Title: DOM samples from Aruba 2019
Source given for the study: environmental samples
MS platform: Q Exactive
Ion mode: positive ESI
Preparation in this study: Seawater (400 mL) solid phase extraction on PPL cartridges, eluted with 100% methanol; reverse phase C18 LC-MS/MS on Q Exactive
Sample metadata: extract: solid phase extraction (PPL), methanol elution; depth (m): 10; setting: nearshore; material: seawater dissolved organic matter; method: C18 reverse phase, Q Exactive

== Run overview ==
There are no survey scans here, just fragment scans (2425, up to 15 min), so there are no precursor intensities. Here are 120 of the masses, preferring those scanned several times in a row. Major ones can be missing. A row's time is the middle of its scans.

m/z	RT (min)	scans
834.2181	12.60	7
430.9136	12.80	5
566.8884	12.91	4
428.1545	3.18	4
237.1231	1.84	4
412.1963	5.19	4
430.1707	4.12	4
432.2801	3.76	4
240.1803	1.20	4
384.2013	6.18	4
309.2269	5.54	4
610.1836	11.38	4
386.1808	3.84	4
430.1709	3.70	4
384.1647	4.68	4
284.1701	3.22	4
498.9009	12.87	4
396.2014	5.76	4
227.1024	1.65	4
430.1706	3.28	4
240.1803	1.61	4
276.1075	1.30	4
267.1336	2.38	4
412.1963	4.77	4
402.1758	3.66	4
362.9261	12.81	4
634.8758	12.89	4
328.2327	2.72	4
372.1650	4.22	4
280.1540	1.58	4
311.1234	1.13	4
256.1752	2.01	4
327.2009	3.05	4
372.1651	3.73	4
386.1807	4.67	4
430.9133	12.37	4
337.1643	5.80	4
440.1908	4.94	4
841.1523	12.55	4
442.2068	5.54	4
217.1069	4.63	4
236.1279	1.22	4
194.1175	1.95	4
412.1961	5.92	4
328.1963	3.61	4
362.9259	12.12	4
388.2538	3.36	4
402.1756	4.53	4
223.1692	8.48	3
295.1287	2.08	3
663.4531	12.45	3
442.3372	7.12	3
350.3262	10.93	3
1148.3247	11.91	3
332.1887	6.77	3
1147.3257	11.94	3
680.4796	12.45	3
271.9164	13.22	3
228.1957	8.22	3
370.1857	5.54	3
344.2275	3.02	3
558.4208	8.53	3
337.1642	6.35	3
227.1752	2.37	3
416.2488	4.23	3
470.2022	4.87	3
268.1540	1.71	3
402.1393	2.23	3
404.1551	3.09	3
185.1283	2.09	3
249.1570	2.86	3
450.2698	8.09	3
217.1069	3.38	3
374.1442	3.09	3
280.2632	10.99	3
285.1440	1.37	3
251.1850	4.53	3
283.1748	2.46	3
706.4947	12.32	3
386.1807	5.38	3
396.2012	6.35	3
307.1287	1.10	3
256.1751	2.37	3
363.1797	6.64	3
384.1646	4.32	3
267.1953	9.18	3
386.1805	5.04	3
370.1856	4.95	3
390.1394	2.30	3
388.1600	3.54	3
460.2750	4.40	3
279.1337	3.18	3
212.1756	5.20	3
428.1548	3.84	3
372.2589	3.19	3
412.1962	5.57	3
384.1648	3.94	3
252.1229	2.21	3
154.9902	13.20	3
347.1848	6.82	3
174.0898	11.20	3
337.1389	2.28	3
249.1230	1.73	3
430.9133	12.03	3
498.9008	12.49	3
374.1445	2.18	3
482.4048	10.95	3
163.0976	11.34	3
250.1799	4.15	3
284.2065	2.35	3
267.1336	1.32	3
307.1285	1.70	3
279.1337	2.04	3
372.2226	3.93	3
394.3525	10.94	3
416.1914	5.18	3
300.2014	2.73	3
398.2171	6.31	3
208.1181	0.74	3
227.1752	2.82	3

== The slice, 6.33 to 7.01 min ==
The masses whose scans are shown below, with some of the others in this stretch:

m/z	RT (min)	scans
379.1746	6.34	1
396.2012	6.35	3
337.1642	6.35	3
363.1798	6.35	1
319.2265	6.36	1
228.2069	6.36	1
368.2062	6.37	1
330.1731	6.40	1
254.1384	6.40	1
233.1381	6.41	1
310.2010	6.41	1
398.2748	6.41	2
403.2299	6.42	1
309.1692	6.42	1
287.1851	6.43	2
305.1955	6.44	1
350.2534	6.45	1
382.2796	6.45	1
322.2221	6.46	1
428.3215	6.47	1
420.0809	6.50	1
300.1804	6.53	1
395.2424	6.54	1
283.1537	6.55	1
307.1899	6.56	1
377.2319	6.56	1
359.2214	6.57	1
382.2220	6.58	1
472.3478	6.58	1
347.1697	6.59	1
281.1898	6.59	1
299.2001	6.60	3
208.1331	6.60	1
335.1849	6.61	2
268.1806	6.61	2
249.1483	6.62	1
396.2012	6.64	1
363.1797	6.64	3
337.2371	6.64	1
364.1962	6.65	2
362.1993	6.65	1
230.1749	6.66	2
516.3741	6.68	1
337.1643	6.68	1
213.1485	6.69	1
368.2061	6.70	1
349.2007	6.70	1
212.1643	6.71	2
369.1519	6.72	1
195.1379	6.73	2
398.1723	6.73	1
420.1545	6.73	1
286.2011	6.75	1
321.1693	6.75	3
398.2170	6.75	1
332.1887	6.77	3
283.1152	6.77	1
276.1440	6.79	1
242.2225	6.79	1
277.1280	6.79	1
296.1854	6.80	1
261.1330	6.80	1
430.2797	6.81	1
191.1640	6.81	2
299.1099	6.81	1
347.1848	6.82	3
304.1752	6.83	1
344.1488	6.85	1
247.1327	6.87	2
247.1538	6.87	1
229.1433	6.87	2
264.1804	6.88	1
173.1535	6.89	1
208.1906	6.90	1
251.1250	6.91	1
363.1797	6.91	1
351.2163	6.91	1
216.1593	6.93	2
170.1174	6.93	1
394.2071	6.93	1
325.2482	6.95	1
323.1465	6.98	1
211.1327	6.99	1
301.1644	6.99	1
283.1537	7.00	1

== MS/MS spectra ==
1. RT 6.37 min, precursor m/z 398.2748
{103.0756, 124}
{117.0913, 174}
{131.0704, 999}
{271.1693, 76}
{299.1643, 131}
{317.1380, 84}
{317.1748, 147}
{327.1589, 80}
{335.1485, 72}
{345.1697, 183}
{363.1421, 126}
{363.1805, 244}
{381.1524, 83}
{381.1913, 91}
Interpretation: Likely formula C18H36O8 ([M+NH4]+, ion C18H40NO8+). Confidence 0.87.
Ranked candidates for C18H36O8 [M+NH4]+: 13% CC(O)COC(C)COC(C)COC(C)COC(C)COC(C)C(=O)O (in silico); 4% CC(O)COC(C)COC(C)COC(C)C(=O)OC(C)COC(C)CO; 83% something else
Fragment ions: 103.0756: C5H11O2+; 117.0913: C6H13O2+; 131.0704: C6H11O3+

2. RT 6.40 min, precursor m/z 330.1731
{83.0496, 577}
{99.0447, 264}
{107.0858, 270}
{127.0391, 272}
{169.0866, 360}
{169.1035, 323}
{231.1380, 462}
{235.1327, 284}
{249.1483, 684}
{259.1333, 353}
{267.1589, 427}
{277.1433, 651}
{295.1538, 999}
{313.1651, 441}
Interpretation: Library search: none. Formula: undetermined. Low-mass fragments fit 127.0391 C6H7O3+, 107.0858 C8H11+, 83.0496 C5H7O+.

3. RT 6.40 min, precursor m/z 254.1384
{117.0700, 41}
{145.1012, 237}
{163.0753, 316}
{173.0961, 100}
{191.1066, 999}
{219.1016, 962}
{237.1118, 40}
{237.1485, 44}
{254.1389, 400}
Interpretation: Ion formula C13H20NO4+; adduct and structure open. Confidence 1.00.
Fragment ions: 117.0700: C9H9+ loss of C4H11NO4; 145.1012: C11H13+ loss of C2H7NO4; 163.0753: C10H11O2+ loss of C3H9NO2; 173.0961: C12H13O+; 191.1066: C12H15O2+ loss of CH5NO2; 219.1016: C13H15O3+ loss of H2O + NH3; 237.1118: C13H17O4+ loss of NH3; 254.1389: C13H20NO4+ precursor

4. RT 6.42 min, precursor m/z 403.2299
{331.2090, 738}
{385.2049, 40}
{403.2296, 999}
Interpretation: Comes out with scan 1, and together they fit one molecule, C18H36O8, as [M+NH4]+ there and [M+Na]+ here. The ion is then C18H36NaO8+.
Ranked candidates for C18H36O8 [M+Na]+: 27% CCC(C)COCCOCCOCCOCCOCCOCCC(=O)O; 22% CCCCCOCCOCCOCCOCCOCCOCCC(=O)O; 5% CC(O)COC(C)COC(C)COC(C)COC(C)COCCC(=O)O; 46% something else
Fragment ions: 331.2090: C15H32NaO6+ loss of C3H4O2; 403.2296: C18H36NaO8+ precursor

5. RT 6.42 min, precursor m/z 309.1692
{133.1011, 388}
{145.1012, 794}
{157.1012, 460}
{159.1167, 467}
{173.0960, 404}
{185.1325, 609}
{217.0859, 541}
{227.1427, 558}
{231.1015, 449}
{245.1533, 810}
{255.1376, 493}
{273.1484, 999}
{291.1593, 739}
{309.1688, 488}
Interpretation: Level 3: related to the [M+H]+ ion of 5,8-Dihydroxy-3,5,8-trimethyl-4a,5,6,7,7a,8,9,9a-octahydroazuleno[6,5-b]furan-2(4H)-one, CC1=C2CC3C(CCC3(C)O)C(C)(O)CC2OC1=O, with +C2H2O (+42.0106 Da). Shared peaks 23, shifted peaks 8. Ion C17H25O5+, neutral C17H24O5. Treat the relationship as a lead only.
Fragment ions: 133.1011: C10H13+ loss of C7H12O5; 145.1012: C11H13+ loss of C6H12O5; 157.1012: C12H13+ loss of C5H12O5; 159.1167: C12H15+ loss of C5H10O5; 173.0960: C12H13O+ loss of C5H12O4; 185.1325: C14H17+ loss of C3H8O5; 227.1427: C16H19O+; 231.1015: C14H15O3+; 245.1533: C16H21O2+ loss of CH2O2 + H2O; 255.1376: C17H19O2+ loss of 3 H2O; 273.1484: C17H21O3+ loss of 2 H2O; 291.1593: C17H23O4+ loss of H2O; 309.1688: C17H25O5+ precursor

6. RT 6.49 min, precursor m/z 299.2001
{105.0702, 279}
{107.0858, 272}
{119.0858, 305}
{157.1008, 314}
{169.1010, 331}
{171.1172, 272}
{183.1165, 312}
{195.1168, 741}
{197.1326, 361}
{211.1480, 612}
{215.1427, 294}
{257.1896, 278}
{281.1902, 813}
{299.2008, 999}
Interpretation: Ion formula C20H27O2+; adduct and structure open. Confidence 1.00.
Fragment ions: 105.0702: C8H9+ loss of C12H18O2; 107.0858: C8H11+ loss of C12H16O2; 119.0858: C9H11+ loss of C11H16O2; 157.1008: C12H13+ loss of C8H14O2; 169.1010: C13H13+ loss of C7H14O2; 171.1172: C13H15+ loss of C7H12O2; 183.1165: C14H15+ loss of C6H12O2; 195.1168: C15H15+ loss of C5H12O2; 197.1326: C15H17+ loss of C5H10O2; 211.1480: C16H19+ loss of C4H8O2; 215.1427: C15H19O+ loss of C5H8O; 257.1896: C18H25O+ loss of C2H2O; 281.1902: C20H25O+ loss of H2O; 299.2008: C20H27O2+ precursor

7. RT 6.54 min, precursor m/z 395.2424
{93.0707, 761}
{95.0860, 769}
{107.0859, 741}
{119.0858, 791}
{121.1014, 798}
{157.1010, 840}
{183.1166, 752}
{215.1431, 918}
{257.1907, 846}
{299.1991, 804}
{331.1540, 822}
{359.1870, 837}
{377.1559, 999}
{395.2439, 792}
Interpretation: Best ion formula, uncertain: C22H35O6+. Confidence 0.84.
Fragment ions: 93.0707: C7H9+; 95.0860: C7H11+; 107.0859: C8H11+; 119.0858: C9H11+; 121.1014: C9H13+; 157.1010: C12H13+; 183.1166: C14H15+; 215.1431: C15H19O+ loss of C7H16O5; 257.1907: C18H25O+ loss of C4H10O5; 395.2439: C22H35O6+ precursor

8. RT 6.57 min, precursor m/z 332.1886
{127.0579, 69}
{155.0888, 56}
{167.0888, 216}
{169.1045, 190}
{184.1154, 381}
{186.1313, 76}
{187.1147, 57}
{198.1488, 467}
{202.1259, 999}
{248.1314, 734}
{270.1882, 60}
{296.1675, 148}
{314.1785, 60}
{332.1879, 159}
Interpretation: Likely formula C16H29NO4S ([M+H]+, ion C16H30NO4S+). Confidence 0.89.
Fragment ions: 127.0579: C7H11S+; 155.0888: C9H15S+ loss of C7H15NO4; 167.0888: C10H15S+ loss of C6H15NO4; 169.1045: C10H17S+ loss of C6H13NO4; 184.1154: C10H18NS+ loss of C6H12O4; 186.1313: C10H20NS+ loss of C6H10O4; 187.1147: C10H19OS+ loss of C6H11NO3; 198.1488: C11H20NO2+ loss of C5H10O2S; 202.1259: C10H20NOS+ loss of C6H10O3; 248.1314: C11H22NO3S+ loss of C5H8O; 270.1882: C15H28NOS+ loss of CH2O3; 296.1675: C16H26NO2S+ loss of 2 H2O; 314.1785: C16H28NO3S+ loss of H2O; 332.1879: C16H30NO4S+ precursor

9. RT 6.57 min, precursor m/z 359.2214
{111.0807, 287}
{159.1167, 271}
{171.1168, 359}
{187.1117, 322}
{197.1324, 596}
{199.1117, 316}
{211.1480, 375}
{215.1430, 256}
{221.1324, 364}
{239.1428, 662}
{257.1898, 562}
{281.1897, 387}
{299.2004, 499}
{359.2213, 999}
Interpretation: Ion formula C22H31O4+; adduct and structure open. Confidence 1.00.
Fragment ions: 111.0807: C7H11O+; 159.1167: C12H15+; 171.1168: C13H15+ loss of C9H16O4; 187.1117: C13H15O+ loss of C9H16O3; 197.1324: C15H17+ loss of C7H14O4; 199.1117: C14H15O+ loss of C8H16O3; 211.1480: C16H19+ loss of C6H12O4; 215.1430: C15H19O+ loss of C7H12O3; 239.1428: C17H19O+ loss of C5H12O3; 257.1898: C18H25O+ loss of C4H6O3; 281.1897: C20H25O+ loss of C2H6O3; 299.2004: C20H27O2+ loss of C2H4O2; 359.2213: C22H31O4+ precursor

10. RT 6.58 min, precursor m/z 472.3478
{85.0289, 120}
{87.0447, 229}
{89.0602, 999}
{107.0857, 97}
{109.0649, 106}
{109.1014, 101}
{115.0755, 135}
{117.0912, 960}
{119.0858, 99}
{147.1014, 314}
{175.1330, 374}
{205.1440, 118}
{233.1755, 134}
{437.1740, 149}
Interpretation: Likely formula C22H46O9 ([M+NH4]+, ion C22H50NO9+). Confidence 0.96.
Fragment ions: 85.0289: C4H5O2+; 87.0447: C4H7O2+; 89.0602: C4H9O2+; 107.0857: C8H11+; 109.0649: C7H9O+; 109.1014: C8H13+; 115.0755: C6H11O2+; 117.0912: C6H13O2+; 119.0858: C9H11+; 147.1014: C7H15O3+; 175.1330: C9H19O3+; 205.1440: C10H21O4+; 233.1755: C12H25O4+

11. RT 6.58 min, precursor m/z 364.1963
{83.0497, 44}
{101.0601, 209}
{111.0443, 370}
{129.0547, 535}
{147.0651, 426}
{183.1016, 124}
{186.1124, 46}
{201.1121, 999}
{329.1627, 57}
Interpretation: [M+NH4]+ of C16H26O8; best candidate, uncertain: 6-[4-(5-carboxypentanoyloxy)butoxy]-6-oxohexanoic acid, O=C(O)CCCCC(=O)OCCCCOC(=O)CCCCC(=O)O. Confidence 0.63.
Ranked candidates for C16H26O8 [M+NH4]+: 63% 6-[4-(5-carboxypentanoyloxy)butoxy]-6-oxohexanoic acid, O=C(O)CCCCC(=O)OCCCCOC(=O)CCCCC(=O)O; 15% 6-[3-(5-carboxypentanoyloxy)butoxy]-6-oxohexanoic acid, CC(CCOC(=O)CCCCC(=O)O)OC(=O)CCCCC(=O)O; 22% something else
Fragment ions: 83.0497: C5H7O+; 101.0601: C5H9O2+; 111.0443: C6H7O2+; 129.0547: C6H9O3+; 147.0651: C6H11O4+; 183.1016: C10H15O3+ loss of C6H15NO5; 186.1124: C9H16NO3+ loss of C7H14O5; 201.1121: C10H17O4+ loss of C6H13NO4

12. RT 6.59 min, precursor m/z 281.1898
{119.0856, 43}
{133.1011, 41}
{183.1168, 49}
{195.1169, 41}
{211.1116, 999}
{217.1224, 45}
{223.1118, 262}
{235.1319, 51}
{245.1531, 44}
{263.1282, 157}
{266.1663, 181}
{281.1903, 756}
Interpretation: Ion formula C20H25O+; adduct and structure open. Confidence 1.00.
Fragment ions: 119.0856: C9H11+ loss of C11H14O; 133.1011: C10H13+ loss of C10H12O; 183.1168: C14H15+ loss of C6H10O; 195.1169: C15H15+ loss of C5H10O; 211.1116: C15H15O+ loss of C5H10; 223.1118: C16H15O+ loss of C4H10; 266.1663: C19H22O+•; 281.1903: C20H25O+ precursor

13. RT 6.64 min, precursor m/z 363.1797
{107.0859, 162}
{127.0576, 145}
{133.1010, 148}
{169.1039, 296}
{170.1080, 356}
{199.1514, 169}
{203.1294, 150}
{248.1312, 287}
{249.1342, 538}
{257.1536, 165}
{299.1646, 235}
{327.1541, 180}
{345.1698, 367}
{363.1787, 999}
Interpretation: Likely formula C20H26O6 ([M+H]+, ion C20H27O6+). Confidence 0.82.
Ranked candidates for C20H26O6 [M+H]+: 42% Nodosin, C=C1C(=O)C23CC1CC(O)C2C12COC(O)C1C(C)(C)CCC2OC3=O; 58% something else
Fragment ions: 107.0859: C8H11+; 133.1010: C10H13+; 249.1342: C11H21O6+ loss of C9H6; 257.1536: C17H21O2+ loss of C3H6O4; 299.1646: C19H23O3+ loss of CH2O2 + H2O; 345.1698: C20H25O5+ loss of H2O; 363.1787: C20H27O6+ precursor

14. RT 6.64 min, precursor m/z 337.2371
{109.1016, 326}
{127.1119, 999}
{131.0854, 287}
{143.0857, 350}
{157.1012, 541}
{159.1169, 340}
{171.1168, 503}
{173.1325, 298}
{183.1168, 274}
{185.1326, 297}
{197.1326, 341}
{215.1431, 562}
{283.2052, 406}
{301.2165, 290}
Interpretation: Ion formula C20H33O4+; adduct and structure open. Confidence 1.00.
Fragment ions: 109.1016: C8H13+; 127.1119: C8H15O+; 131.0854: C10H11+; 143.0857: C11H11+; 157.1012: C12H13+; 159.1169: C12H15+ loss of C8H18O4; 171.1168: C13H15+; 173.1325: C13H17+ loss of C7H16O4; 183.1168: C14H15+; 185.1326: C14H17+; 283.2052: C20H27O+ loss of 3 H2O; 301.2165: C20H29O2+ loss of 2 H2O

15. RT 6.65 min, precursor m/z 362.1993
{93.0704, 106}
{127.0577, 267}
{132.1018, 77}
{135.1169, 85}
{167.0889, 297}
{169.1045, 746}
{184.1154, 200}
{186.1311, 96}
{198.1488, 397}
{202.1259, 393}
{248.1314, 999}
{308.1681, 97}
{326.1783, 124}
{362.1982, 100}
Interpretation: Likely formula C17H31NO5S ([M+H]+, ion C17H32NO5S+). Confidence 0.85.
Fragment ions: 93.0704: C7H9+; 127.0577: C7H11S+; 132.1018: C6H14NO2+; 135.1169: C10H15+; 167.0889: C10H15S+ loss of C7H17NO5; 169.1045: C10H17S+ loss of C7H15NO5; 184.1154: C10H18NS+ loss of C7H14O5; 186.1311: C10H20NS+ loss of C7H12O5; 198.1488: C11H20NO2+ loss of C6H12O3S; 202.1259: C10H20NOS+ loss of C7H12O4; 248.1314: C11H22NO3S+ loss of C6H10O2; 308.1681: C17H26NO2S+ loss of 3 H2O; 326.1783: C17H28NO3S+ loss of 2 H2O; 362.1982: C17H32NO5S+ precursor

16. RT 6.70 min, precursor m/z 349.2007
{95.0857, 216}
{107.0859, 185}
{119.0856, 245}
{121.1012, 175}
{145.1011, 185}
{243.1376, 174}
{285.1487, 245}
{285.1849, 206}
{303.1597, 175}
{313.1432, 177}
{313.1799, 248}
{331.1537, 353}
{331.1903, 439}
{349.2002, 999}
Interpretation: Likely formula C20H28O5 ([M+H]+, ion C20H29O5+). Confidence 0.88.
Fragment ions: 95.0857: C7H11+; 107.0859: C8H11+; 119.0856: C9H11+; 121.1012: C9H13+; 145.1011: C11H13+; 243.1376: C16H19O2+ loss of C4H10O3; 285.1487: C18H21O3+; 285.1849: C19H25O2+ loss of CH2O2 + H2O; 303.1597: C18H23O4+ loss of C2H6O; 313.1799: C20H25O3+ loss of 2 H2O; 331.1903: C20H27O4+ loss of H2O; 349.2002: C20H29O5+ precursor

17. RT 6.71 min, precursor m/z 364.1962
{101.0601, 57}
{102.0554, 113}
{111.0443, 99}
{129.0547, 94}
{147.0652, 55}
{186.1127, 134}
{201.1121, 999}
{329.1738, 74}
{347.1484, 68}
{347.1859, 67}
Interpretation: Likely formula C16H26O8 ([M+NH4]+, ion C16H30NO8+). Confidence 0.94.
Ranked candidates for C16H26O8 [M+NH4]+: 37% 6-[4-(5-carboxypentanoyloxy)butoxy]-6-oxohexanoic acid, O=C(O)CCCCC(=O)OCCCCOC(=O)CCCCC(=O)O; 10% 6-[3-(5-carboxypentanoyloxy)butoxy]-6-oxohexanoic acid, CC(CCOC(=O)CCCCC(=O)O)OC(=O)CCCCC(=O)O; 53% something else
Fragment ions: 101.0601: C5H9O2+; 111.0443: C6H7O2+; 129.0547: C6H9O3+; 147.0652: C6H11O4+; 186.1127: C9H16NO3+ loss of C7H14O5; 201.1121: C10H17O4+ loss of C6H13NO4

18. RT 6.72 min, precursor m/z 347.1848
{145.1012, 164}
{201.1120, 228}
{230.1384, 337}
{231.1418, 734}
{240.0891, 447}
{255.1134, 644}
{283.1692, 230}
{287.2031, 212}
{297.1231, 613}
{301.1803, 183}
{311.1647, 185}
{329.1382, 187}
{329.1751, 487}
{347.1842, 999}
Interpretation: Ion formula C20H27O5+; adduct and structure open. Confidence 1.00.
Fragment ions: 145.1012: C11H13+; 201.1120: C10H17O4+ loss of C10H10O; 283.1692: C19H23O2+ loss of CH2O2 + H2O; 301.1803: C19H25O3+ loss of CH2O2; 311.1647: C20H23O3+ loss of 2 H2O; 329.1751: C20H25O4+ loss of H2O; 347.1842: C20H27O5+ precursor

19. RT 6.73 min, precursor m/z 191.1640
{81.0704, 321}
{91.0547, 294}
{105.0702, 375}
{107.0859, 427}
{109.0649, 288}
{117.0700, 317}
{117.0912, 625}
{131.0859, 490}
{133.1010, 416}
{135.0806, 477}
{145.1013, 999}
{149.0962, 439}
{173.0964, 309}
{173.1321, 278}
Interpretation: Likely formula C10H22O3 ([M+H]+, ion C10H23O3+). Some main peaks are unassigned, so the spectrum may be mixed.

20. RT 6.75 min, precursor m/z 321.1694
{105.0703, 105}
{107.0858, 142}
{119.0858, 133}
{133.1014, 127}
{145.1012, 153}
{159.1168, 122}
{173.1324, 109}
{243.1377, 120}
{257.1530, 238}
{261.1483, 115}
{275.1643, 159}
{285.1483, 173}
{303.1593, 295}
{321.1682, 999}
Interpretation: Likely formula C18H24O5 ([M+H]+, ion C18H25O5+). Confidence 0.90.
Fragment ions: 105.0703: C8H9+; 107.0858: C8H11+; 119.0858: C9H11+; 133.1014: C10H13+ loss of C8H12O5; 145.1012: C11H13+ loss of C7H12O5; 159.1168: C12H15+ loss of C6H10O5; 173.1324: C13H17+ loss of C5H8O5; 243.1377: C16H19O2+ loss of C2H6O3; 257.1530: C17H21O2+ loss of CH2O2 + H2O; 261.1483: C16H21O3+ loss of C2H4O2; 275.1643: C17H23O3+ loss of CH2O2; 285.1483: C18H21O3+ loss of 2 H2O; 303.1593: C18H23O4+ loss of H2O; 321.1682: C18H25O5+ precursor

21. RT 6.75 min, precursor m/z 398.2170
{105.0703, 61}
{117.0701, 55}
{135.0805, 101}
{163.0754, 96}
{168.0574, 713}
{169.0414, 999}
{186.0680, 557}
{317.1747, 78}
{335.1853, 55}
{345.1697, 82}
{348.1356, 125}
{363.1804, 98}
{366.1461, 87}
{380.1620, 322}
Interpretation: Likely formula C20H28O7 ([M+NH4]+, ion C20H32NO7+). Some main peaks are unassigned, so the spectrum may be mixed.

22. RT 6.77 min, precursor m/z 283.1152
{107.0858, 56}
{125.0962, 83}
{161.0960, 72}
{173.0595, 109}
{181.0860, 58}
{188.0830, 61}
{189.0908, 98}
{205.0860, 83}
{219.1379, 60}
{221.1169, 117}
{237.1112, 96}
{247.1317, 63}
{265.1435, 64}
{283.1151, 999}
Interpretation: Ion formula C12H20NaO6+; adduct and structure open. Another ion of the same compound would help confirm this. Confidence 0.95.
Fragment ions: 107.0858: C8H11+ loss of C4H9NaO6; 125.0962: C8H13O+ loss of C4H7NaO5; 161.0960: C11H13O+; 173.0595: C11H9O2+; 181.0860: C10H13O3+; 188.0830: C12H12O2+•; 189.0908: C12H13O2+; 205.0860: C12H13O3+; 283.1151: C12H20NaO6+ precursor

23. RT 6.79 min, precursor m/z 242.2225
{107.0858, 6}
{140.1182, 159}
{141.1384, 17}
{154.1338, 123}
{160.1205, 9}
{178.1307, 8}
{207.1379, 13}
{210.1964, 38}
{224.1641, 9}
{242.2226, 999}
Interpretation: Likely formula C13H27N3O ([M+H]+, ion C13H28N3O+). Confidence 0.85.
Fragment ions: 107.0858: C8H11+; 140.1182: C7H14N3+ loss of C6H14O; 141.1384: C8H17N2+ loss of C5H11NO; 154.1338: C8H16N3+ loss of C5H12O; 210.1964: C12H24N3+ loss of CH4O; 242.2226: C13H28N3O+ precursor

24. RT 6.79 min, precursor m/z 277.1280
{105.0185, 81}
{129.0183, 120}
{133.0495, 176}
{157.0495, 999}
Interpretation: Triethyl citrate, C12H20O7, [M+H]+, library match (level 2). SMILES CCOC(=O)CC(O)(CC(=O)OCC)C(=O)OCC.
Fragment ions: 105.0185: C3H5O4+ loss of C9H16O3; 129.0183: C5H5O4+ loss of C7H16O3; 133.0495: C5H9O4+ loss of C7H12O3; 157.0495: C7H9O4+ loss of C5H12O3

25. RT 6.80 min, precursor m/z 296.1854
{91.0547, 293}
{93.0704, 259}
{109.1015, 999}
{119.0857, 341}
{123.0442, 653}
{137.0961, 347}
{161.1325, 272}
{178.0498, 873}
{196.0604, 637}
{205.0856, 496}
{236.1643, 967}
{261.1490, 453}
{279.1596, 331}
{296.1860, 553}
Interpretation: Ion formula C16H26NO4+; adduct and structure open. Confidence 1.00.
Fragment ions: 91.0547: C7H7+; 93.0704: C7H9+; 109.1015: C8H13+ loss of C8H13NO4; 119.0857: C9H11+ loss of C7H15NO4; 123.0442: C7H7O2+ loss of C9H19NO2; 137.0961: C9H13O+ loss of C7H13NO3; 161.1325: C12H17+ loss of C4H9NO4; 196.0604: C9H10NO4+ loss of C7H16; 236.1643: C14H22NO2+ loss of C2H4O2; 261.1490: C16H21O3+ loss of H2O + NH3; 279.1596: C16H23O4+ loss of NH3; 296.1860: C16H26NO4+ precursor

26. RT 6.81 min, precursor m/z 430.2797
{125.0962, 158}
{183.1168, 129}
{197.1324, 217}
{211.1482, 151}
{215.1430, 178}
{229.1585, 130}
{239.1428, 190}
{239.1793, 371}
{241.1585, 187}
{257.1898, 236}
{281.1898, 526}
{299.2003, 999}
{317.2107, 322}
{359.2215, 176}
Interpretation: Likely formula C22H36O7 ([M+NH4]+, ion C22H40NO7+). Confidence 0.95.
Fragment ions: 125.0962: C8H13O+; 183.1168: C14H15+; 197.1324: C15H17+; 211.1482: C16H19+; 215.1430: C15H19O+; 229.1585: C16H21O+; 281.1898: C20H25O+; 299.2003: C20H27O2+; 317.2107: C20H29O3+; 359.2215: C22H31O4+

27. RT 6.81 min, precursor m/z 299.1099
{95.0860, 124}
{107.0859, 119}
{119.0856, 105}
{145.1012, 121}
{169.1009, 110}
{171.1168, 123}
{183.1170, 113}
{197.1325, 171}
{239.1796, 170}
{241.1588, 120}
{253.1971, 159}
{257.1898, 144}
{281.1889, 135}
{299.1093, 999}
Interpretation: Appears at about the same time as scan 24, and the two masses fit one molecule, C12H20O7, as [M+H]+ there and [M+Na]+ here. That would make the ion C12H20NaO7+.

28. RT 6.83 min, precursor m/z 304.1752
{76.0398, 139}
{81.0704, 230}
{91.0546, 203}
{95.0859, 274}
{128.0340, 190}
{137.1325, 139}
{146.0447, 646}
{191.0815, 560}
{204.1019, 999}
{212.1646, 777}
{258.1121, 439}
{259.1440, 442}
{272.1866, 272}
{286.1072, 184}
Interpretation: Best ion formula, uncertain: C14H26NO6+. Confidence 0.88.
Fragment ions: 76.0398: C2H6NO2+; 81.0704: C6H9+; 91.0546: C7H7+; 95.0859: C7H11+; 128.0340: C5H6NO3+ loss of C9H20O3; 137.1325: C10H17+ loss of C4H9NO6; 146.0447: C5H8NO4+ loss of C9H18O2; 204.1019: C12H14NO2+; 212.1646: C12H22NO2+ loss of C2H4O4

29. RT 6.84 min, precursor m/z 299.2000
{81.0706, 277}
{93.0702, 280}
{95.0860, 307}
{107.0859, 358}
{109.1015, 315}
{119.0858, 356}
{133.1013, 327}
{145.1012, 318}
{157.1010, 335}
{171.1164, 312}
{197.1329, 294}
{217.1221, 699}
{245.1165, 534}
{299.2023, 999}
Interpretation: Ion formula C20H27O2+; adduct and structure open. Confidence 0.99.
Fragment ions: 81.0706: C6H9+; 93.0702: C7H9+; 95.0860: C7H11+; 107.0859: C8H11+ loss of C12H16O2; 109.1015: C8H13+ loss of C12H14O2; 119.0858: C9H11+ loss of C11H16O2; 133.1013: C10H13+ loss of C10H14O2; 145.1012: C11H13+ loss of C9H14O2; 157.1010: C12H13+ loss of C8H14O2; 171.1164: C13H15+ loss of C7H12O2; 197.1329: C15H17+ loss of C5H10O2; 217.1221: C14H17O2+ loss of C6H10; 299.2023: C20H27O2+ precursor

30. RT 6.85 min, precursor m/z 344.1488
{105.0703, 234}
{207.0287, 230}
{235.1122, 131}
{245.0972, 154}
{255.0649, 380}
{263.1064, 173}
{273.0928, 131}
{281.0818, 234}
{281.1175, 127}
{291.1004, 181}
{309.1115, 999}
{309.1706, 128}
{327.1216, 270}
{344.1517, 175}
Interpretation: Likely formula C19H18O5 ([M+NH4]+, ion C19H22NO5+). Confidence 0.97.
Fragment ions: 105.0703: C8H9+; 207.0287: C10H7O5+ loss of C9H15N; 235.1122: C17H15O+ loss of C2H7NO4; 245.0972: C18H13O+; 255.0649: C15H11O4+ loss of C4H11NO; 263.1064: C18H15O2+; 281.0818: C17H13O4+; 281.1175: C18H17O3+ loss of CH5NO2; 309.1115: C19H17O4+ loss of H2O + NH3; 344.1517: C19H22NO5+ precursor

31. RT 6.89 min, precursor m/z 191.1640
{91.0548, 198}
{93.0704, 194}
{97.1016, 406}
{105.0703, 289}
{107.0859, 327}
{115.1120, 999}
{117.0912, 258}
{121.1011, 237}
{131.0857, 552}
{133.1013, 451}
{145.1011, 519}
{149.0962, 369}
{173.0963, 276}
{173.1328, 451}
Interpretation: Best ion formula, uncertain: C10H23O3+. This scan alone may not settle the call.

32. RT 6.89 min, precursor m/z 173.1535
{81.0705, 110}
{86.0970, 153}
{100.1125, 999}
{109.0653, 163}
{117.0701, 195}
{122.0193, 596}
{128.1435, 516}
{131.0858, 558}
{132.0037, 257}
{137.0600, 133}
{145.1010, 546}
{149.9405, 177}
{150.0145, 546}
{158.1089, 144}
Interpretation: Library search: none. Formula: undetermined. Low-mass fragments fit 128.1435 C8H18N+, 100.1125 C6H14N+.

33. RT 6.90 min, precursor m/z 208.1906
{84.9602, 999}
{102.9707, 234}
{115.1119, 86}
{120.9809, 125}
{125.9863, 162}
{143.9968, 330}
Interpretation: Best ion formula, uncertain: C10H26NO3+. Another ion of the same compound would help confirm this. Some main peaks are unassigned, so the spectrum may be mixed.

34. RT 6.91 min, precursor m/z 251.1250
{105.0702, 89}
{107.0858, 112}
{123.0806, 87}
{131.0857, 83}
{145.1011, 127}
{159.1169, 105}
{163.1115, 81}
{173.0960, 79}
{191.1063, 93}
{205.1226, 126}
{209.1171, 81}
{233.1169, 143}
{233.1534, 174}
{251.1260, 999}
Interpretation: Likely formula C12H20O4 ([M+Na]+, ion C12H20NaO4+). Confidence 0.76.
Fragment ions: 105.0702: C8H9+; 107.0858: C8H11+ loss of C4H9NaO4; 123.0806: C8H11O+ loss of C4H9NaO3; 131.0857: C10H11+; 145.1011: C11H13+; 159.1169: C12H15+; 163.1115: C11H15O+; 173.0960: C12H13O+; 191.1063: C12H15O2+; 209.1171: C12H17O3+; 251.1260: C12H20NaO4+ precursor

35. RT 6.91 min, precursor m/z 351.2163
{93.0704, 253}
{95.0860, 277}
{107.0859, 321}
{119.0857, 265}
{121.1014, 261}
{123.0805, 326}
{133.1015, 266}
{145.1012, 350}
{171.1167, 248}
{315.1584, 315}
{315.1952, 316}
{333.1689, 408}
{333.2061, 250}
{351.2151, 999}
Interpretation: Likely formula C20H30O5 ([M+H]+, ion C20H31O5+). Confidence 0.73.
Fragment ions: 93.0704: C7H9+; 95.0860: C7H11+; 107.0859: C8H11+; 119.0857: C9H11+; 121.1014: C9H13+; 123.0805: C8H11O+; 133.1015: C10H13+; 145.1012: C11H13+; 171.1167: C13H15+ loss of C7H16O5; 315.1952: C20H27O3+ loss of 2 H2O; 333.2061: C20H29O4+ loss of H2O; 351.2151: C20H31O5+ precursor

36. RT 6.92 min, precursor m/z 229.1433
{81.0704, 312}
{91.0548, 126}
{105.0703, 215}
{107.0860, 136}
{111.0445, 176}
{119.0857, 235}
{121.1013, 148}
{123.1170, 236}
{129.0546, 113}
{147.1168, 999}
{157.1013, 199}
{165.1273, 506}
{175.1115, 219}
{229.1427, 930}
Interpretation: Appears at about the same time as scan 34, and together they fit one molecule, C12H20O4, as [M+Na]+ there and [M+H]+ here. Probably FA 12:2;O2, C12H20O4, as [M+H]+. Confidence 0.72.
Fragment ions: 81.0704: C6H9+ loss of C6H12O4; 91.0548: C7H7+; 105.0703: C8H9+; 107.0860: C8H11+ loss of C4H10O4; 111.0445: C6H7O2+ loss of C6H14O2; 119.0857: C9H11+; 121.1013: C9H13+ loss of C3H8O4; 123.1170: C9H15+ loss of C3H6O4; 129.0546: C6H9O3+ loss of C6H12O; 147.1168: C11H15+; 157.1013: C12H13+; 165.1273: C11H17O+ loss of CH2O2 + H2O; 175.1115: C12H15O+ loss of 3 H2O; 229.1427: C12H21O4+ precursor

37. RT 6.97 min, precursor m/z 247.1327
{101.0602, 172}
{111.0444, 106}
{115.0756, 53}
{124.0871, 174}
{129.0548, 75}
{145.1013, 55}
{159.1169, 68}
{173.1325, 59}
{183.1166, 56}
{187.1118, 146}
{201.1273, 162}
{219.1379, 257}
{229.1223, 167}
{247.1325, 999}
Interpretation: Ion formula C15H19O3+; adduct and structure open. Confidence 1.00.
Fragment ions: 101.0602: C5H9O2+ loss of C10H10O; 111.0444: C6H7O2+ loss of C9H12O; 115.0756: C6H11O2+ loss of C9H8O; 129.0548: C6H9O3+ loss of C9H10; 145.1013: C11H13+ loss of C4H6O3; 159.1169: C12H15+ loss of C3H4O3; 173.1325: C13H17+ loss of C2H2O3; 183.1166: C14H15+ loss of CH2O2 + H2O; 187.1118: C13H15O+ loss of C2H4O2; 201.1273: C14H17O+ loss of CH2O2; 219.1379: C14H19O2+ loss of CO; 229.1223: C15H17O2+ loss of H2O; 247.1325: C15H19O3+ precursor

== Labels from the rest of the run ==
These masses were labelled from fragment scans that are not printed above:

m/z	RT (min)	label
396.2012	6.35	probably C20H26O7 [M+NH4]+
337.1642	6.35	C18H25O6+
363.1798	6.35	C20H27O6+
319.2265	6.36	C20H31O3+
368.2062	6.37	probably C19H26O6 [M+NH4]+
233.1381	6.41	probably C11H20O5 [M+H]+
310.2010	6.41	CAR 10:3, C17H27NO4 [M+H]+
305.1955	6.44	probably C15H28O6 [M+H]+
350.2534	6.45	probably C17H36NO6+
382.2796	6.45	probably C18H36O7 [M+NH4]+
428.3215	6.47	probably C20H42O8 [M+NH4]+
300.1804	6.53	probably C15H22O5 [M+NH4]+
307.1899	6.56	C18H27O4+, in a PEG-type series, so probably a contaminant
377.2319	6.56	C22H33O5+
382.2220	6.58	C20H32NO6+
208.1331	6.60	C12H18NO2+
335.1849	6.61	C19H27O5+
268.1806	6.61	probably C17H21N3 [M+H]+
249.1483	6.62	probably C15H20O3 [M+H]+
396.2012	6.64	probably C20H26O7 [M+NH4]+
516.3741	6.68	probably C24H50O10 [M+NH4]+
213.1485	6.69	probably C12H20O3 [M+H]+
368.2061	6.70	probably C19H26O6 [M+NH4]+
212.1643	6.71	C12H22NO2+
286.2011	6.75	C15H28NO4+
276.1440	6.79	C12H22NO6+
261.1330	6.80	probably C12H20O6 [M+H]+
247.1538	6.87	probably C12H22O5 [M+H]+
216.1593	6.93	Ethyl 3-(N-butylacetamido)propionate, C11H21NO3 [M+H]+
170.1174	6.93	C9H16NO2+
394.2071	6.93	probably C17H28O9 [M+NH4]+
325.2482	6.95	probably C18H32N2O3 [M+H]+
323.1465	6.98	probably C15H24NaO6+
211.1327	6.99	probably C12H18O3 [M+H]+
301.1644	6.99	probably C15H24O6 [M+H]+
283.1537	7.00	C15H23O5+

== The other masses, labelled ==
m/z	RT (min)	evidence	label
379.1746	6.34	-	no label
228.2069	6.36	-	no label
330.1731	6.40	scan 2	no label
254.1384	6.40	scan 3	C13H20NO4+
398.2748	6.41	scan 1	probably C18H36O8 [M+NH4]+
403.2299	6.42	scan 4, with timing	probably [M+Na]+ of the molecule that gives 398.2748 (C18H36O8)
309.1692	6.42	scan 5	probably C17H24O5 [M+H]+
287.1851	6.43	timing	probably [M+H-H2O]+ of the molecule that gives 305.1955 (C15H28O6)
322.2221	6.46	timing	probably [M+NH4]+ of the molecule that gives 305.1955 (C15H28O6)
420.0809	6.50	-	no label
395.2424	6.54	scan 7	tentatively C22H35O6+, in a PEG-type series, so probably a contaminant
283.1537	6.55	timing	probably [M+H]+ of the molecule that gives 300.1804 (C15H22O5)
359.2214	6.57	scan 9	C22H31O4+
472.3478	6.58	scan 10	probably C22H46O9 [M+NH4]+
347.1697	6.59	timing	probably [M+H]+ of the molecule that gives 364.1962 (C16H26O8), usually a lab contaminant
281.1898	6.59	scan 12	C20H25O+
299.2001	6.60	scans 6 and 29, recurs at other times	C20H27O2+ (perhaps background, or a peak's tail)
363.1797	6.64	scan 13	probably C20H26O6 [M+H]+
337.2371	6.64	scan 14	C20H33O4+
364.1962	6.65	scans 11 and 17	tentatively 6-[4-(5-carboxypentanoyloxy)butoxy]-6-oxohexanoic acid, C16H26O8 [M+NH4]+, usually a lab contaminant
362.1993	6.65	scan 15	probably C17H31NO5S [M+H]+
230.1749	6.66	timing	probably [M+NH4]+ of the molecule that gives 213.1485 (C12H20O3)
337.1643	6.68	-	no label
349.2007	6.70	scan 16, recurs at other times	probably C20H28O5 [M+H]+ (perhaps background, or a peak's tail)
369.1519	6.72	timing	probably [M+Na]+ of the molecule that gives 364.1962 (C16H26O8), usually a lab contaminant
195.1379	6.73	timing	probably [M+H-H2O]+ of the molecule that gives 213.1485 (C12H20O3)
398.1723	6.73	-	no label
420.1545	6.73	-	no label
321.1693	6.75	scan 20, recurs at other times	probably C18H24O5 [M+H]+ (perhaps background, or a peak's tail)
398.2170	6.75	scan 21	probably C20H28O7 [M+NH4]+ (the spectrum may be mixed)
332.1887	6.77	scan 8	probably C16H29NO4S [M+H]+
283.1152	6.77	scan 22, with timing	probably [M+Na]+ of the molecule that gives 261.1330 (C12H20O6)
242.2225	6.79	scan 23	probably C13H27N3O [M+H]+
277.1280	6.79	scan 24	putatively Triethyl citrate, C12H20O7 [M+H]+, usually a lab contaminant
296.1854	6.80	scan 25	C16H26NO4+
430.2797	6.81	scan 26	probably C22H36O7 [M+NH4]+
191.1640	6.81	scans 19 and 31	probably C10H22O3 [M+H]+ (the spectrum may be mixed)
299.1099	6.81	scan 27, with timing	probably [M+Na]+ of the molecule that gives 277.1280 (putatively Triethyl citrate), usually a lab contaminant
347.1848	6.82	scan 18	C20H27O5+
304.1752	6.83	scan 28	tentatively C14H26NO6+
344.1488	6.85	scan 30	probably C19H18O5 [M+NH4]+
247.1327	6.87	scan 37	C15H19O3+
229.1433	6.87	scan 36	likely FA 12:2;O2, C12H20O4 [M+H]+
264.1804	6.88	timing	probably [M+NH4]+ of the molecule that gives 247.1538 (C12H22O5)
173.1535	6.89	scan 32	no label
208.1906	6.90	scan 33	tentatively C10H26NO3+ (the spectrum may be mixed)
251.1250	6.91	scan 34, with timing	probably [M+Na]+ of the molecule that gives 229.1433 (likely FA 12:2;O2)
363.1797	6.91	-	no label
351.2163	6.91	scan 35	probably C20H30O5 [M+H]+, in a PEG-type series, so probably a contaminant

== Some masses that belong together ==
- At 6.41 min, 2 masses probably come from one molecule, C18H36O8: 398.2748 [M+NH4]+ and 403.2299 [M+Na]+.
- At 6.44 min, 3 masses probably come from one molecule, C15H28O6: 305.1955 [M+H]+, 322.2221 [M+NH4]+ and 287.1851 [M+H-H2O]+.
- At 6.53 min, 2 masses probably come from one molecule, C15H22O5: 300.1804 [M+NH4]+ and 283.1537 [M+H]+.
- At 6.65 min, 3 masses probably come from one molecule, tentatively 6-[4-(5-carboxypentanoyloxy)butoxy]-6-oxohexanoic acid (C16H26O8), usually a lab contaminant: 364.1962 [M+NH4]+, 347.1697 [M+H]+ and 369.1519 [M+Na]+.
- At 6.69 min, 3 masses probably come from one molecule, C12H20O3: 213.1485 [M+H]+, 230.1749 [M+NH4]+ and 195.1379 [M+H-H2O]+.
- At 6.79 min, 2 masses probably come from one molecule, putatively Triethyl citrate (C12H20O7), usually a lab contaminant: 277.1280 [M+H]+ and 299.1099 [M+Na]+.
- At 6.80 min, 2 masses probably come from one molecule, C12H20O6: 261.1330 [M+H]+ and 283.1152 [M+Na]+.
- At 6.87 min, 2 masses probably come from one molecule, C12H22O5: 247.1538 [M+H]+ and 264.1804 [M+NH4]+.
- At 6.87 min, 2 masses probably come from one molecule, likely FA 12:2;O2 (C12H20O4): 229.1433 [M+H]+ and 251.1250 [M+Na]+.